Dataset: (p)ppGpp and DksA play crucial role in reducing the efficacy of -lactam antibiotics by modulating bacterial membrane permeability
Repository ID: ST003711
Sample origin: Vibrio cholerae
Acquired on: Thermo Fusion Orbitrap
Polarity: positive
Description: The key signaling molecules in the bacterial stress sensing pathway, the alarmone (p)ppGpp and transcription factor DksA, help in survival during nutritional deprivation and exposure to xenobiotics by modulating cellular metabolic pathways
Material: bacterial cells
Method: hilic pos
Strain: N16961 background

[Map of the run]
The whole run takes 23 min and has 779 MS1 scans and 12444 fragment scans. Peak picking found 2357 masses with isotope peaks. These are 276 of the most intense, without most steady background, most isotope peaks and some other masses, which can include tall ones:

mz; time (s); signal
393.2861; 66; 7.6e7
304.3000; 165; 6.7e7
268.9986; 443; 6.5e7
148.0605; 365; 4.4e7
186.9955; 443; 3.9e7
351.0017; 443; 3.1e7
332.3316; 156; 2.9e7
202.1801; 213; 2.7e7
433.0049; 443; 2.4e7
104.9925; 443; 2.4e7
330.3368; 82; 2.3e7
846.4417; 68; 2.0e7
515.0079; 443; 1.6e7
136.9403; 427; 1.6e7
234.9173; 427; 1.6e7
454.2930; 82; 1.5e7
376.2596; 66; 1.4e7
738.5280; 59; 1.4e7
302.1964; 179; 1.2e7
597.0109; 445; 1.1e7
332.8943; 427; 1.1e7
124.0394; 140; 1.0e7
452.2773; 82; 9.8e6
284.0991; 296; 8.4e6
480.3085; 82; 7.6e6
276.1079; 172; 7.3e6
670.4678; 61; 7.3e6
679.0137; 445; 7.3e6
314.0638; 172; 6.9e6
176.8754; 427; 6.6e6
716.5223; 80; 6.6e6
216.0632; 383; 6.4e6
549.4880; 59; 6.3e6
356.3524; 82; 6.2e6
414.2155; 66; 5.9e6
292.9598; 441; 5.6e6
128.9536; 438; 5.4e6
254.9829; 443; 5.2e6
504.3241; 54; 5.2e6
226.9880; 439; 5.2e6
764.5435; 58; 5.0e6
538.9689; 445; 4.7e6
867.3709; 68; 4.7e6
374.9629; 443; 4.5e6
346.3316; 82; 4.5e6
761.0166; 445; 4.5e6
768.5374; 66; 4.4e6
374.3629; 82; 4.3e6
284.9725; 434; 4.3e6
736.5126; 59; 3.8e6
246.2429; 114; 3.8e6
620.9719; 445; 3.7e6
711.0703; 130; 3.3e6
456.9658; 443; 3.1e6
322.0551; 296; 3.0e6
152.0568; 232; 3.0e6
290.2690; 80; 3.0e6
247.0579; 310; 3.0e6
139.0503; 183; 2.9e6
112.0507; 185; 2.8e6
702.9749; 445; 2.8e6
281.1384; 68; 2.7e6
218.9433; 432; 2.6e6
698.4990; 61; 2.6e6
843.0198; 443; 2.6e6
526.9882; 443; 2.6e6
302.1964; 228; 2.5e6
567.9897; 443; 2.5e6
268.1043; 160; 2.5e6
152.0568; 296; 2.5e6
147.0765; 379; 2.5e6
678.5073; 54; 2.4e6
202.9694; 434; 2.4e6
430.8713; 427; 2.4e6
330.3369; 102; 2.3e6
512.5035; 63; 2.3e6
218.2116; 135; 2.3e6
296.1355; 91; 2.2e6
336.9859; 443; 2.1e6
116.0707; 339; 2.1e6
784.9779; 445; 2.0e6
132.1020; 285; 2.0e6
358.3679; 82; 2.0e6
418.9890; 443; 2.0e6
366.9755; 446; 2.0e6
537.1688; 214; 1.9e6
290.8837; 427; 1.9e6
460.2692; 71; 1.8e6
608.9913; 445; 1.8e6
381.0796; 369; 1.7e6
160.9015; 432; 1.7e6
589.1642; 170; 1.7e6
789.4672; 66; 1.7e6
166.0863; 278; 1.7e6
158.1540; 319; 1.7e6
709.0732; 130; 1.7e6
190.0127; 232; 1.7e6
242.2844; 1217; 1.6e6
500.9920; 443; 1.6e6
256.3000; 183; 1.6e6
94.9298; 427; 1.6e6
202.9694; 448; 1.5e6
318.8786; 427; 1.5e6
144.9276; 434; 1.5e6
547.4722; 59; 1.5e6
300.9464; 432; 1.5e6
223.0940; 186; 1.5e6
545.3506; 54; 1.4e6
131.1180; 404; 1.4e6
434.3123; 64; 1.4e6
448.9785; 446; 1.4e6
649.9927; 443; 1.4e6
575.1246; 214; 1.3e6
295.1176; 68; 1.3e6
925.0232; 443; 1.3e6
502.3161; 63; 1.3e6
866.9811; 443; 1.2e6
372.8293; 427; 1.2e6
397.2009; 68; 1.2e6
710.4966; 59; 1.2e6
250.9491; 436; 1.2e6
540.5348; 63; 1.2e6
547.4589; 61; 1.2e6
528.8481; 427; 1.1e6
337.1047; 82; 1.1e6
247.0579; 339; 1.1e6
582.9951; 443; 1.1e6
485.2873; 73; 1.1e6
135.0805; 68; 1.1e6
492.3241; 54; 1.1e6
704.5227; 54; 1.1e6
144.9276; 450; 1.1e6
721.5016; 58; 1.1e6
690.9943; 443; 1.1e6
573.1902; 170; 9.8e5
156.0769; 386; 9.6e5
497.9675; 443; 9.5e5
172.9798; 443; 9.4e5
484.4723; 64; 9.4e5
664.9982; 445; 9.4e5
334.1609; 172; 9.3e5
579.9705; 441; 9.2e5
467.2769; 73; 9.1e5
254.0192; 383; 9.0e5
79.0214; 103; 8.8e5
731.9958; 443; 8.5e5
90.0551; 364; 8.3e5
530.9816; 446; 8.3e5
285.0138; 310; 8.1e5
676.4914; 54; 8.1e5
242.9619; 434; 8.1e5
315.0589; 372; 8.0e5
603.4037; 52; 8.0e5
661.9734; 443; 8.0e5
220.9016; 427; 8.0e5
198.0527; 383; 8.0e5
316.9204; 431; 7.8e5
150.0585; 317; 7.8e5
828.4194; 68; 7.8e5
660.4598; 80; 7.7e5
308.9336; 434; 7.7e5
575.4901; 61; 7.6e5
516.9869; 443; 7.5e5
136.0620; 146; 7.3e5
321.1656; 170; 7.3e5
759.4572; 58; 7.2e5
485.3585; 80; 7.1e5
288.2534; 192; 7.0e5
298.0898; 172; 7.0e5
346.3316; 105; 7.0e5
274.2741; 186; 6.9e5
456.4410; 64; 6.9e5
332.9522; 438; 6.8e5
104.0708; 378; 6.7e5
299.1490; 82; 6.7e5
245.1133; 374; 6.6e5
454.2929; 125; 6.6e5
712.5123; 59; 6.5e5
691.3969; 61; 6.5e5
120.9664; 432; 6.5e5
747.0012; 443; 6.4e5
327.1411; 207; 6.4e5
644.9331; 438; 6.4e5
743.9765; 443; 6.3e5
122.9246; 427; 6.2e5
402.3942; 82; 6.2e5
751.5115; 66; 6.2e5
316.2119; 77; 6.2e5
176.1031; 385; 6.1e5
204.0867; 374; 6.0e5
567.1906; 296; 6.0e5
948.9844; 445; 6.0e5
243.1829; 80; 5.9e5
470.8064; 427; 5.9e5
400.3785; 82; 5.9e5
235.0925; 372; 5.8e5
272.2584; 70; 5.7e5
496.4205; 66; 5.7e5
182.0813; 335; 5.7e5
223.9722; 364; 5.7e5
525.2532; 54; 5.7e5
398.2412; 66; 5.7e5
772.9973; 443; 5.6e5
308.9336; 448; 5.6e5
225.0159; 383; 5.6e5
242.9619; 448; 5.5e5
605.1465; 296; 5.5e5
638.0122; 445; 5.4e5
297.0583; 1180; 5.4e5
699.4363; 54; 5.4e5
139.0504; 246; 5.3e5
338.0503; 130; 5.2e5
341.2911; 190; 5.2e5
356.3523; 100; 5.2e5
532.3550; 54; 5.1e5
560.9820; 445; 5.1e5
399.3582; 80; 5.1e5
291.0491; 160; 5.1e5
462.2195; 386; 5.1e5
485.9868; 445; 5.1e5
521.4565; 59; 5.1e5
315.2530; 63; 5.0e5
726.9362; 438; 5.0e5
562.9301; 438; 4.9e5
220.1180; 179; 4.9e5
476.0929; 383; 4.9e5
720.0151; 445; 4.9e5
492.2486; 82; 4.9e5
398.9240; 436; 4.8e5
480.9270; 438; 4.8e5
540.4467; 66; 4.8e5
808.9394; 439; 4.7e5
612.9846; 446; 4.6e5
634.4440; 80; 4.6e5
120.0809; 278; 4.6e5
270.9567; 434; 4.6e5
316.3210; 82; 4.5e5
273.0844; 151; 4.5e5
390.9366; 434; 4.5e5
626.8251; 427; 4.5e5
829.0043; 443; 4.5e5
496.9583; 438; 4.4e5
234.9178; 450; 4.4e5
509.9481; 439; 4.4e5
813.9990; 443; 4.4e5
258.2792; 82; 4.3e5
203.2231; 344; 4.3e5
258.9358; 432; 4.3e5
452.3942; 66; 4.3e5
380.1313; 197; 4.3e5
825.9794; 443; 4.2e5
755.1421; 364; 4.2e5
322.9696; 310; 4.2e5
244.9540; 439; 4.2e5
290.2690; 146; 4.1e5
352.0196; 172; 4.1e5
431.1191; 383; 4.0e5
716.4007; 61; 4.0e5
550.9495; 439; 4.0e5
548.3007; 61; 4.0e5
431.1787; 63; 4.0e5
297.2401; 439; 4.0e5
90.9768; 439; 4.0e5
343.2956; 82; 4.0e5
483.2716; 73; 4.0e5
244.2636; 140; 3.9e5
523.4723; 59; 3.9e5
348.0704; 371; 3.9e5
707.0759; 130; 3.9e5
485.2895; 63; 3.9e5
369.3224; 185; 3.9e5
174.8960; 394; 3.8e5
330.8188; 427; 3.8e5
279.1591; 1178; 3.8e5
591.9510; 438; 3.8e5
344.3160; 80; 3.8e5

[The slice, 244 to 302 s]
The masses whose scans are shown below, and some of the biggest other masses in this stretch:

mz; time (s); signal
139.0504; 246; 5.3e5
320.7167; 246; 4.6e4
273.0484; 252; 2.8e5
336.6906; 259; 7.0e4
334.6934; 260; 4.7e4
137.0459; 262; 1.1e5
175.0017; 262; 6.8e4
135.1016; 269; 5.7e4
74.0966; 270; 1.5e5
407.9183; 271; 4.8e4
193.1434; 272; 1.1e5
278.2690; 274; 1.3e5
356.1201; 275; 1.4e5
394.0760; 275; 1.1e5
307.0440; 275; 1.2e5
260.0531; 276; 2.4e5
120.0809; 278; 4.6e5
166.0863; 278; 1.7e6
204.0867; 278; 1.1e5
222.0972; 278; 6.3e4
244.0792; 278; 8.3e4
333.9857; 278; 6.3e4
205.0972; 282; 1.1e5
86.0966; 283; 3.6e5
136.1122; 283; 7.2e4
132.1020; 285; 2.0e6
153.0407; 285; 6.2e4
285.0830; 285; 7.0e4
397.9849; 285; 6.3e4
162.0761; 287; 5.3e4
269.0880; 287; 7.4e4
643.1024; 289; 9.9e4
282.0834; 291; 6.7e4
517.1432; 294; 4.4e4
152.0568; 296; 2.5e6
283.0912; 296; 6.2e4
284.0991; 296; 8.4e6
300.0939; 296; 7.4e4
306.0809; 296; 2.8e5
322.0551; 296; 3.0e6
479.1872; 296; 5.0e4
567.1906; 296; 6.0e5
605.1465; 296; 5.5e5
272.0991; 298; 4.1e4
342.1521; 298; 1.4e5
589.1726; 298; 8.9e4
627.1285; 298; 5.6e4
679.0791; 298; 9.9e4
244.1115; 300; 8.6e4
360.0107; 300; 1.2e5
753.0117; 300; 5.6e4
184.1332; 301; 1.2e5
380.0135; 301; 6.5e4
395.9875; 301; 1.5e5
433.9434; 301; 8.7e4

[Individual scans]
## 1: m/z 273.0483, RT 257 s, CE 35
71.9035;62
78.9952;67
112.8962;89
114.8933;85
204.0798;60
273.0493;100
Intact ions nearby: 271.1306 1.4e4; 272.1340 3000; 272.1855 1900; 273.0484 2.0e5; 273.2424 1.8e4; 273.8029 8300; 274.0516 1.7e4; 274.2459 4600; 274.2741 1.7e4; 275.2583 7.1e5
Reads as inorganic or metal-containing ion. Confidence 0.65.

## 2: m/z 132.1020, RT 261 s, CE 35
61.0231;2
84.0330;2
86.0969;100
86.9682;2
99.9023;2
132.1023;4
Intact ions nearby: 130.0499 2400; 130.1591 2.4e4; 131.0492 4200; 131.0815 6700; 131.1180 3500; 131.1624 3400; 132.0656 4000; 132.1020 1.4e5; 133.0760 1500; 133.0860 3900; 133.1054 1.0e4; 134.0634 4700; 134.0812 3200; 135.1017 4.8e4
C6H14NO2+; most likely C6H13NO2 as [M+H]+. No structure assigned. Confidence 0.83. Likely class: Carboxylic acids and derivatives.
Fragment ions:
  86.0969 C5H12N+ (loss of CH2O2)
  132.1023 precursor

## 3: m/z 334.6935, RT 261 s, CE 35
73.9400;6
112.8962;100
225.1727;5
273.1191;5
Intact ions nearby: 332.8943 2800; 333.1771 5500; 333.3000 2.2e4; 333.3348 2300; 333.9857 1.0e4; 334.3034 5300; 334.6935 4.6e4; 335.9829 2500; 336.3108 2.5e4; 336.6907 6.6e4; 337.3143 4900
Reads as inorganic or metal-containing ion. Confidence 0.65.

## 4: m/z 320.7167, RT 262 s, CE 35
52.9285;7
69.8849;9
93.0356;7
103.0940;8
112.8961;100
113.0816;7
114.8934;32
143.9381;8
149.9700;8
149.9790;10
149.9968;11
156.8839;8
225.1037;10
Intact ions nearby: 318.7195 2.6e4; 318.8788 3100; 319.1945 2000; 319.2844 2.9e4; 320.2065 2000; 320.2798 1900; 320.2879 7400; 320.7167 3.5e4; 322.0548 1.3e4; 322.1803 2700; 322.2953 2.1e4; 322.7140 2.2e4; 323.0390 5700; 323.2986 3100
Reads as inorganic or metal-containing ion. Confidence 0.80.

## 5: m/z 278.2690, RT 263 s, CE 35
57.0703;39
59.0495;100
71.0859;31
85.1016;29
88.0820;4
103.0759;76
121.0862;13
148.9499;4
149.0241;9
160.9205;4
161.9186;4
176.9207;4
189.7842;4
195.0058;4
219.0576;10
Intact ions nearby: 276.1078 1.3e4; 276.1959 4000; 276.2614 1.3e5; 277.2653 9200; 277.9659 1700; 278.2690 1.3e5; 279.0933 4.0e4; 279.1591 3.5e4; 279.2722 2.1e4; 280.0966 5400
[M+NH4]+ of C15H32O3; a weak lead is 1-[2-(2-methoxyethoxy)ethoxy]decane, CCCCCCCCCCOCCOCCOC or something close to it. Confidence 0.52. Likely class: Organooxygen compounds.
Fragment ions:
  57.0703 C4H9+
  59.0495 C3H7O+
  71.0859 C5H11+
  85.1016 C6H13+
  103.0759 C5H11O2+
  121.0862 C5H13O3+

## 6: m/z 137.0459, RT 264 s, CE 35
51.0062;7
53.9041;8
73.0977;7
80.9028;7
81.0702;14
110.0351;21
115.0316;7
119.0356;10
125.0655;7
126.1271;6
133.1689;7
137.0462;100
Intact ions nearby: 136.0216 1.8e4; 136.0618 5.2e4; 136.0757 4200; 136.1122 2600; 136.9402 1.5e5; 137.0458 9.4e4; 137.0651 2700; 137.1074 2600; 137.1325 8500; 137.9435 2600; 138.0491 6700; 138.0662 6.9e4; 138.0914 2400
Ion formula C5H5N4O+; adduct and structure open. Possibly formed in the source. The spectrum may be mixed.

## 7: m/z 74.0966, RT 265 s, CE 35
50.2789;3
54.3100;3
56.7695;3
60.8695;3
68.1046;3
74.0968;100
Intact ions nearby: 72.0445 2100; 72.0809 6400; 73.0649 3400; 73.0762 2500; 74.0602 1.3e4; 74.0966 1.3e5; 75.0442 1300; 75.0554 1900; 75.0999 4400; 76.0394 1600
Best ion formula, uncertain: C4H12N+. This scan alone may not settle the call.

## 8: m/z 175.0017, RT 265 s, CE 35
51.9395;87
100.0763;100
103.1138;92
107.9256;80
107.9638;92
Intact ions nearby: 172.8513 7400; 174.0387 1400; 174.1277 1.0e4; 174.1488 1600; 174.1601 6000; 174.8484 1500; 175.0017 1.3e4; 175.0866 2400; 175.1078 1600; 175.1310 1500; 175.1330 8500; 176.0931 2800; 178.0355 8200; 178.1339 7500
Ion formula C5H4KN4O+; adduct and structure open. Another ion of the same compound would help confirm this. Much of the strong signal is not assigned to this ion. The spectrum may be mixed.

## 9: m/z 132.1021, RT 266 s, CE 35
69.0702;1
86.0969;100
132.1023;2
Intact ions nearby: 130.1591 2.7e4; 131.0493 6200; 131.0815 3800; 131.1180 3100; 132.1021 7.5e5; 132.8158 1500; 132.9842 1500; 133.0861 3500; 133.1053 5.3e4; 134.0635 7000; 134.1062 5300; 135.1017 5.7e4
C6H14NO2+; most likely C6H13NO2 as [M+H]+. No structure assigned. Confidence 0.99. Likely class: Carboxylic acids and derivatives.
Chance of each structure for C6H13NO2 [M+H]+:
  Leucine, CC(C)CC(N)C(=O)O 0.31
  Isoleucine, CCC(C)C(N)C(=O)O 0.08
  Norleucine, CCCCC(N)C(=O)O 0.05
  something else 0.56
Fragment ions:
  86.0969 C5H12N+ (loss of CH2O2)
  132.1023 precursor

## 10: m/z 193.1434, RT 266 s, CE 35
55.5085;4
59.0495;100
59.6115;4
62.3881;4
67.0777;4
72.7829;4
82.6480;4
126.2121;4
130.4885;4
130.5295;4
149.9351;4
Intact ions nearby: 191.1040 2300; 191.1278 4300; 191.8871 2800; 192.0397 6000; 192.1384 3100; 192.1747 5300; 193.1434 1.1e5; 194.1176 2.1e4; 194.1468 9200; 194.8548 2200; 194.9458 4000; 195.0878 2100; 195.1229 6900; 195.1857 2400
Ion formula C9H21O4+; adduct and structure open. Confidence 0.97.
Fragment ions:
  59.0495 C3H7O+

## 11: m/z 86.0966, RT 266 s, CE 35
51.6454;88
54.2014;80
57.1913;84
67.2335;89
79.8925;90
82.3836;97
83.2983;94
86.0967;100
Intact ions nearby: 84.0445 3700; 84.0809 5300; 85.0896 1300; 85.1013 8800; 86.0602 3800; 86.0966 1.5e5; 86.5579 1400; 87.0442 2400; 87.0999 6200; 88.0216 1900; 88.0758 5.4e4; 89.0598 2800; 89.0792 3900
Appears at about the same time as scan 2, which has this ion among its fragments, so it may be a piece formed before the scan. From this scan alone: Ion formula C5H12N+; adduct and structure open. This scan alone may not settle the call. Much of the strong signal is not assigned to this ion.

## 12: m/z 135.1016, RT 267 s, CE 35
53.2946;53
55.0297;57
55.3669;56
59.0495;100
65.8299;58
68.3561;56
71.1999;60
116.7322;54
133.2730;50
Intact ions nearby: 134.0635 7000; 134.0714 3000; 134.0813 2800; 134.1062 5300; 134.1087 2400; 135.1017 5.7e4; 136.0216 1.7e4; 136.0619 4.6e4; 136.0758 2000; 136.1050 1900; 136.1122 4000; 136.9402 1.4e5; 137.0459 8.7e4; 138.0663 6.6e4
Ion formula C6H15O3+; adduct and structure open. This scan alone may not settle the call. Much of the strong signal is not assigned to this ion.

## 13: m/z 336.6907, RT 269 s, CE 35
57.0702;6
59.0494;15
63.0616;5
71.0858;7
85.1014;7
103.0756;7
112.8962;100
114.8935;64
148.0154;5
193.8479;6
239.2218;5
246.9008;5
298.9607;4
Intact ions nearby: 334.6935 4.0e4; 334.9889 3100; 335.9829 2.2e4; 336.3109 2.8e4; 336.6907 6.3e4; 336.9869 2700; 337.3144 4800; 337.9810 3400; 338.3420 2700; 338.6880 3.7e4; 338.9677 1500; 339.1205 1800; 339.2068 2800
Reads as inorganic or metal-containing ion. Confidence 0.80.

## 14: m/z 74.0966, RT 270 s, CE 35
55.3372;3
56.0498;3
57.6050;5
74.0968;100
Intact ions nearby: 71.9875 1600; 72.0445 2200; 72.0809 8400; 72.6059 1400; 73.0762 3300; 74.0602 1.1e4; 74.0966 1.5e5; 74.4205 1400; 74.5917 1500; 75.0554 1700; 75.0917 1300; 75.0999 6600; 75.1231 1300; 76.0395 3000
Best ion formula, uncertain: C4H12N+. This scan alone may not settle the call.

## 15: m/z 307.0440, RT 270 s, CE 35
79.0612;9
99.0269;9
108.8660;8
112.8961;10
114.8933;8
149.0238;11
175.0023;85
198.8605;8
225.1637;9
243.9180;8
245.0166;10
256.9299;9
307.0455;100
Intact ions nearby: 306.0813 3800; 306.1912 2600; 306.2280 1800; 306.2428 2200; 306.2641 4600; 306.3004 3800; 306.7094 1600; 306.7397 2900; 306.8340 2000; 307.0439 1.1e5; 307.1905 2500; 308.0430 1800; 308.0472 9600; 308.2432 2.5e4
Tentatively Inosine, O=c1nc[nH]c2c1ncn2C1OC(CO)C(O)C1O (C10H12N4O5, [M+K]+). Another ion of the same compound would help confirm this. Confidence 0.56.
Fragment ions:
  175.0023 C5H4KN4O+
  307.0455 precursor

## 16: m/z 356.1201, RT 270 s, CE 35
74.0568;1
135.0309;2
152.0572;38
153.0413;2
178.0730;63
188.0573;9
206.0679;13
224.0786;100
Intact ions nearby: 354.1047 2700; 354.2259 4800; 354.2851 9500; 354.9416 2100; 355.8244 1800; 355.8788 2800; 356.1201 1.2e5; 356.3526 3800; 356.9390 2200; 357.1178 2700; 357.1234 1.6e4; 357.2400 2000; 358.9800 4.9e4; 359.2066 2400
C13H18N5O7+; most likely C13H17N5O7 as [M+H]+. No structure assigned. Confidence 0.99. Likely class: Purine nucleosides.
Chance of each structure for C13H17N5O7 [M+H]+:
  CC(Nc1nc(O)c2ncn(C3OC(CO)C(O)C3O)c2n1)C(=O)O 0.24
  O=C(O)CCNc1nc2c(ncn2C2OC(CO)C(O)C2O)c(=O)[nH]1 0.04
  CC(=O)C(O)Nc1nc2c(ncn2C2OC(CO)C(O)C2O)c(=O)[nH]1 (in silico) 0.04
  something else 0.68
Fragment ions:
  152.0572 C5H6N5O+
  178.0730 C7H8N5O+
  188.0573 C8H6N5O+
  206.0679 C8H8N5O2+
  224.0786 C8H10N5O3+

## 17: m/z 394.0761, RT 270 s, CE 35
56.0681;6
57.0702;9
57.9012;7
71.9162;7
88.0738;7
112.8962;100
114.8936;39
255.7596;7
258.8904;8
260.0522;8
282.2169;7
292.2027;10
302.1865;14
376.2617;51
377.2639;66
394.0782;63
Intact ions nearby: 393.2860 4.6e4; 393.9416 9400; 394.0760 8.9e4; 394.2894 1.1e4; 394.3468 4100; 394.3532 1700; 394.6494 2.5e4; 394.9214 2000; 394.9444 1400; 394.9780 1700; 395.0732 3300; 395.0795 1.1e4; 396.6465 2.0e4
Comes out with scan 16, and the two masses fit one molecule, C13H17N5O7, as [M+H]+ there and [M+K]+ here. The ion is then C13H17KN5O7+.

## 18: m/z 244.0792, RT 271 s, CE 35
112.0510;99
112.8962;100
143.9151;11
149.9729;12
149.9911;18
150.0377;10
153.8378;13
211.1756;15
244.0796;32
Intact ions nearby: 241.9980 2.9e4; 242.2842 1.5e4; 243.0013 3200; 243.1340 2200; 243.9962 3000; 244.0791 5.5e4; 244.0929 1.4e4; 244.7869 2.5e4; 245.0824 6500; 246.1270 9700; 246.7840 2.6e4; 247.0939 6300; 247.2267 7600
Ion formula C8H15NNaO6+; adduct and structure open. Another ion of the same compound would help confirm this.

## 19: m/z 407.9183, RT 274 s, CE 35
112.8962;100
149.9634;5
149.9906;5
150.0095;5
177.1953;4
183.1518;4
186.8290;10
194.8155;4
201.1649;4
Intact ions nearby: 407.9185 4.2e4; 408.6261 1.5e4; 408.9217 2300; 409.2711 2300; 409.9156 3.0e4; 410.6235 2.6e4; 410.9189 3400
Reads as inorganic or metal-containing ion. Confidence 0.65.

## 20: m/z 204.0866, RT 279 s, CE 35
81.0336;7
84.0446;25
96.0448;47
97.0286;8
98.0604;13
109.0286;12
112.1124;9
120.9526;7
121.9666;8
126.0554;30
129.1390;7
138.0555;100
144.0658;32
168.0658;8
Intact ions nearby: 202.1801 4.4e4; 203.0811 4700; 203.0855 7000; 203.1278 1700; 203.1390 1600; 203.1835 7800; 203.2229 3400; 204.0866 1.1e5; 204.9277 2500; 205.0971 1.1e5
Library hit: N-acetylglucosamine; C8H15NO6; [M+H-H2O]+; O1C(O)C(N=C(C)O)C(O)C(O)C1CO. The isomer N-Acetyl-D-Mannosamine (CC(=O)NC(C=O)C(O)C(O)C(O)CO) fits about as well.
Fragment ions:
  81.0336 C5H5O+
  84.0446 C4H6NO+
  96.0448 C5H6NO+
  97.0286 C5H5O2+
  98.0604 C5H8NO+
  109.0286 C6H5O2+
  126.0554 C6H8NO2+ (loss of C2H6O3)
  138.0555 C7H8NO2+
  144.0658 C6H10NO3+ (loss of C2H4O2)
  168.0658 C8H10NO3+ (loss of 2 H2O)

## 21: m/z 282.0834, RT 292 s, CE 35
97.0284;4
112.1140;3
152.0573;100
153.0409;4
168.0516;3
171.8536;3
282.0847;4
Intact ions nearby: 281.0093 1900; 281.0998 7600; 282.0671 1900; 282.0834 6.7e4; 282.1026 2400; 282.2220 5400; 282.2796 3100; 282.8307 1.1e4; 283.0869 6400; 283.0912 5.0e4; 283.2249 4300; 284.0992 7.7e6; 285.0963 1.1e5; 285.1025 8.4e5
C10H12N5O5+; most likely C10H11N5O5 as [M+H]+. No structure assigned. Confidence 0.88.
Chance of each structure for C10H11N5O5 [M+H]+:
  N=C1N=C2C(=NCN2C(C=O)OC(C=O)CO)C(=O)N1 0.10
  Nc1nc2c(ncn2C2OC(C=O)C(O)C2O)c(=O)[nH]1 0.08
  something else 0.82
Fragment ions:
  97.0284 C5H5O2+
  152.0573 C5H6N5O+
  282.0847 precursor

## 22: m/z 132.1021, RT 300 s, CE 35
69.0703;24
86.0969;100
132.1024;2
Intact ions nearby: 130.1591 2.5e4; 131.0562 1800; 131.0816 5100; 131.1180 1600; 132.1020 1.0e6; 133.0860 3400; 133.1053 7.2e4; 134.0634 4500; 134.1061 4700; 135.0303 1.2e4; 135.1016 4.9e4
Ion formula C6H14NO2+; adduct and structure open. Confidence 1.00. Likely class: Carboxylic acids and derivatives. Possibly formed in the source.
Fragment ions:
  69.0703 C5H9+ (loss of CH5NO2)
  86.0969 C5H12N+ (loss of CH2O2)
  132.1024 precursor

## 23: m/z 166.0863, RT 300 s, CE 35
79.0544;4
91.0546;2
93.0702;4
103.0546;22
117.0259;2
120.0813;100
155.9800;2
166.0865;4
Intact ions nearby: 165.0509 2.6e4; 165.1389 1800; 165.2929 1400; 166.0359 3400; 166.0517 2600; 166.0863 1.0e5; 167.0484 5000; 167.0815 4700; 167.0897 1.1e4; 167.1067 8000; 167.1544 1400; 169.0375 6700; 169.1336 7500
Neutral formula C9H11NO2 ([M+H]+); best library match Phenylalanine, SMILES OC(=O)C(N)Cc1ccccc1.
Fragment ions:
  79.0544 C6H7+ (piece *c1ccccc1)
  91.0546 C7H7+ benzyl/tropylium
  93.0702 C7H9+ (piece *Cc1ccccc1)
  103.0546 C8H7+ (loss of CH5NO2)
  120.0813 C8H10N+ phenylalanine immonium
  166.0865 precursor

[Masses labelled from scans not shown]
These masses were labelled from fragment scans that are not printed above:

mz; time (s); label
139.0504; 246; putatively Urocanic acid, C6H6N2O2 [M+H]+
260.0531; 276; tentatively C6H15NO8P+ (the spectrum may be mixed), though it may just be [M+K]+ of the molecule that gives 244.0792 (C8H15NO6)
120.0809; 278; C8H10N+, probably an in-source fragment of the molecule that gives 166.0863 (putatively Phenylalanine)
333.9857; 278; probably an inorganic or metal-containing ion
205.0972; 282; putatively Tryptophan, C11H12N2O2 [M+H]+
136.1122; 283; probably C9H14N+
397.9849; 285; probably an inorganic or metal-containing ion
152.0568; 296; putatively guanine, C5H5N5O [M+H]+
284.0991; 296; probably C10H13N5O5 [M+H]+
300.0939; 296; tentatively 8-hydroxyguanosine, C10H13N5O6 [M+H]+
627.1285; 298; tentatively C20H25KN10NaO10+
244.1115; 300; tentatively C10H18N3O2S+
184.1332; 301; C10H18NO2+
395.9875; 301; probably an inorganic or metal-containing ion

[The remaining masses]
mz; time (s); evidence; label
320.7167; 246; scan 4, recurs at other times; probably an inorganic or metal-containing ion (perhaps background, or a peak's tail)
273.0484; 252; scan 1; probably an inorganic or metal-containing ion
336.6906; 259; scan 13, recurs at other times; probably an inorganic or metal-containing ion (perhaps background, or a peak's tail)
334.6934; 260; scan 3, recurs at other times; probably an inorganic or metal-containing ion (perhaps background, or a peak's tail)
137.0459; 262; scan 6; probably C5H5N4O+ (the spectrum may be mixed)
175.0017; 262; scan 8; probably C5H4KN4O+ (the spectrum may be mixed)
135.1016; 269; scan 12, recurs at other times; probably C6H15O3+ (the spectrum may be mixed) (perhaps background, or a peak's tail)
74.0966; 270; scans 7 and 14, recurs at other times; tentatively C4H12N+ (perhaps background, or a peak's tail)
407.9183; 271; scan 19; probably an inorganic or metal-containing ion
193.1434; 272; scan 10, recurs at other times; C9H21O4+ (perhaps background, or a peak's tail)
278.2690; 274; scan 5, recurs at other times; tentatively 1-[2-(2-methoxyethoxy)ethoxy]decane or an isomer, C15H32O3 [M+NH4]+, usually a lab contaminant (perhaps background, or a peak's tail)
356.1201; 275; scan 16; probably C13H17N5O7 [M+H]+
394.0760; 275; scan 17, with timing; probably [M+K]+ of the molecule that gives 356.1201 (C13H17N5O7)
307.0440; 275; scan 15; tentatively Inosine, C10H12N4O5 [M+K]+
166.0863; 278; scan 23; putatively Phenylalanine, C9H11NO2 [M+H]+
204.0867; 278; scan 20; putatively N-acetylglucosamine or an isomer, C8H15NO6 [M+H-H2O]+
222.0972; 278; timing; probably [M+H]+ of the molecule that gives 204.0867 (putatively N-acetylglucosamine or an isomer)
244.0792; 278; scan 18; probably C8H15NNaO6+
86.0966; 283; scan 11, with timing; C5H12N+, probably an in-source fragment of the molecule that gives 132.1020 (C6H13NO2)
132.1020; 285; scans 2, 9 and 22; probably C6H13NO2 [M+H]+
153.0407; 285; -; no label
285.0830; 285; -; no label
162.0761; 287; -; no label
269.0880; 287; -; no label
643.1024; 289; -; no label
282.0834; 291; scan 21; probably C10H11N5O5 [M+H]+
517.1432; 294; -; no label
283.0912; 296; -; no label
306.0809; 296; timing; probably [M+Na]+ of the molecule that gives 284.0991 (C10H13N5O5)
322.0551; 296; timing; probably [M+K]+ of the molecule that gives 284.0991 (C10H13N5O5)
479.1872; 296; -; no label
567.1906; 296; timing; probably [2M+H]+ of the molecule that gives 284.0991 (C10H13N5O5)
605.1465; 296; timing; probably [2M+K]+ of the molecule that gives 284.0991 (C10H13N5O5)
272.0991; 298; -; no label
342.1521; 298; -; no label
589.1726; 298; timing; probably [2M+Na]+ of the molecule that gives 284.0991 (C10H13N5O5)
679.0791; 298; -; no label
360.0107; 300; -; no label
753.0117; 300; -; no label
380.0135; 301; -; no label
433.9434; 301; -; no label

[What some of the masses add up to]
- At 275 s, 2 masses probably come from one molecule, C13H17N5O7: 356.1201 [M+H]+ and 394.0760 [M+K]+.
- At 278 s, 2 masses probably come from one molecule, putatively Phenylalanine (C9H11NO2): 166.0863 [M+H]+ and 120.0809 fragment.
- At 278 s, 2 masses probably come from one molecule, putatively N-acetylglucosamine or an isomer (C8H15NO6): 204.0867 [M+H-H2O]+ and 222.0972 [M+H]+.
- At 285 s, 2 masses probably come from one molecule, C6H13NO2: 132.1020 [M+H]+ and 86.0966 fragment.
- At 296 s, 6 masses probably come from one molecule, C10H13N5O5: 284.0991 [M+H]+, 306.0809 [M+Na]+, 322.0551 [M+K]+, 567.1906 [2M+H]+, 589.1726 [2M+Na]+ and 605.1465 [2M+K]+.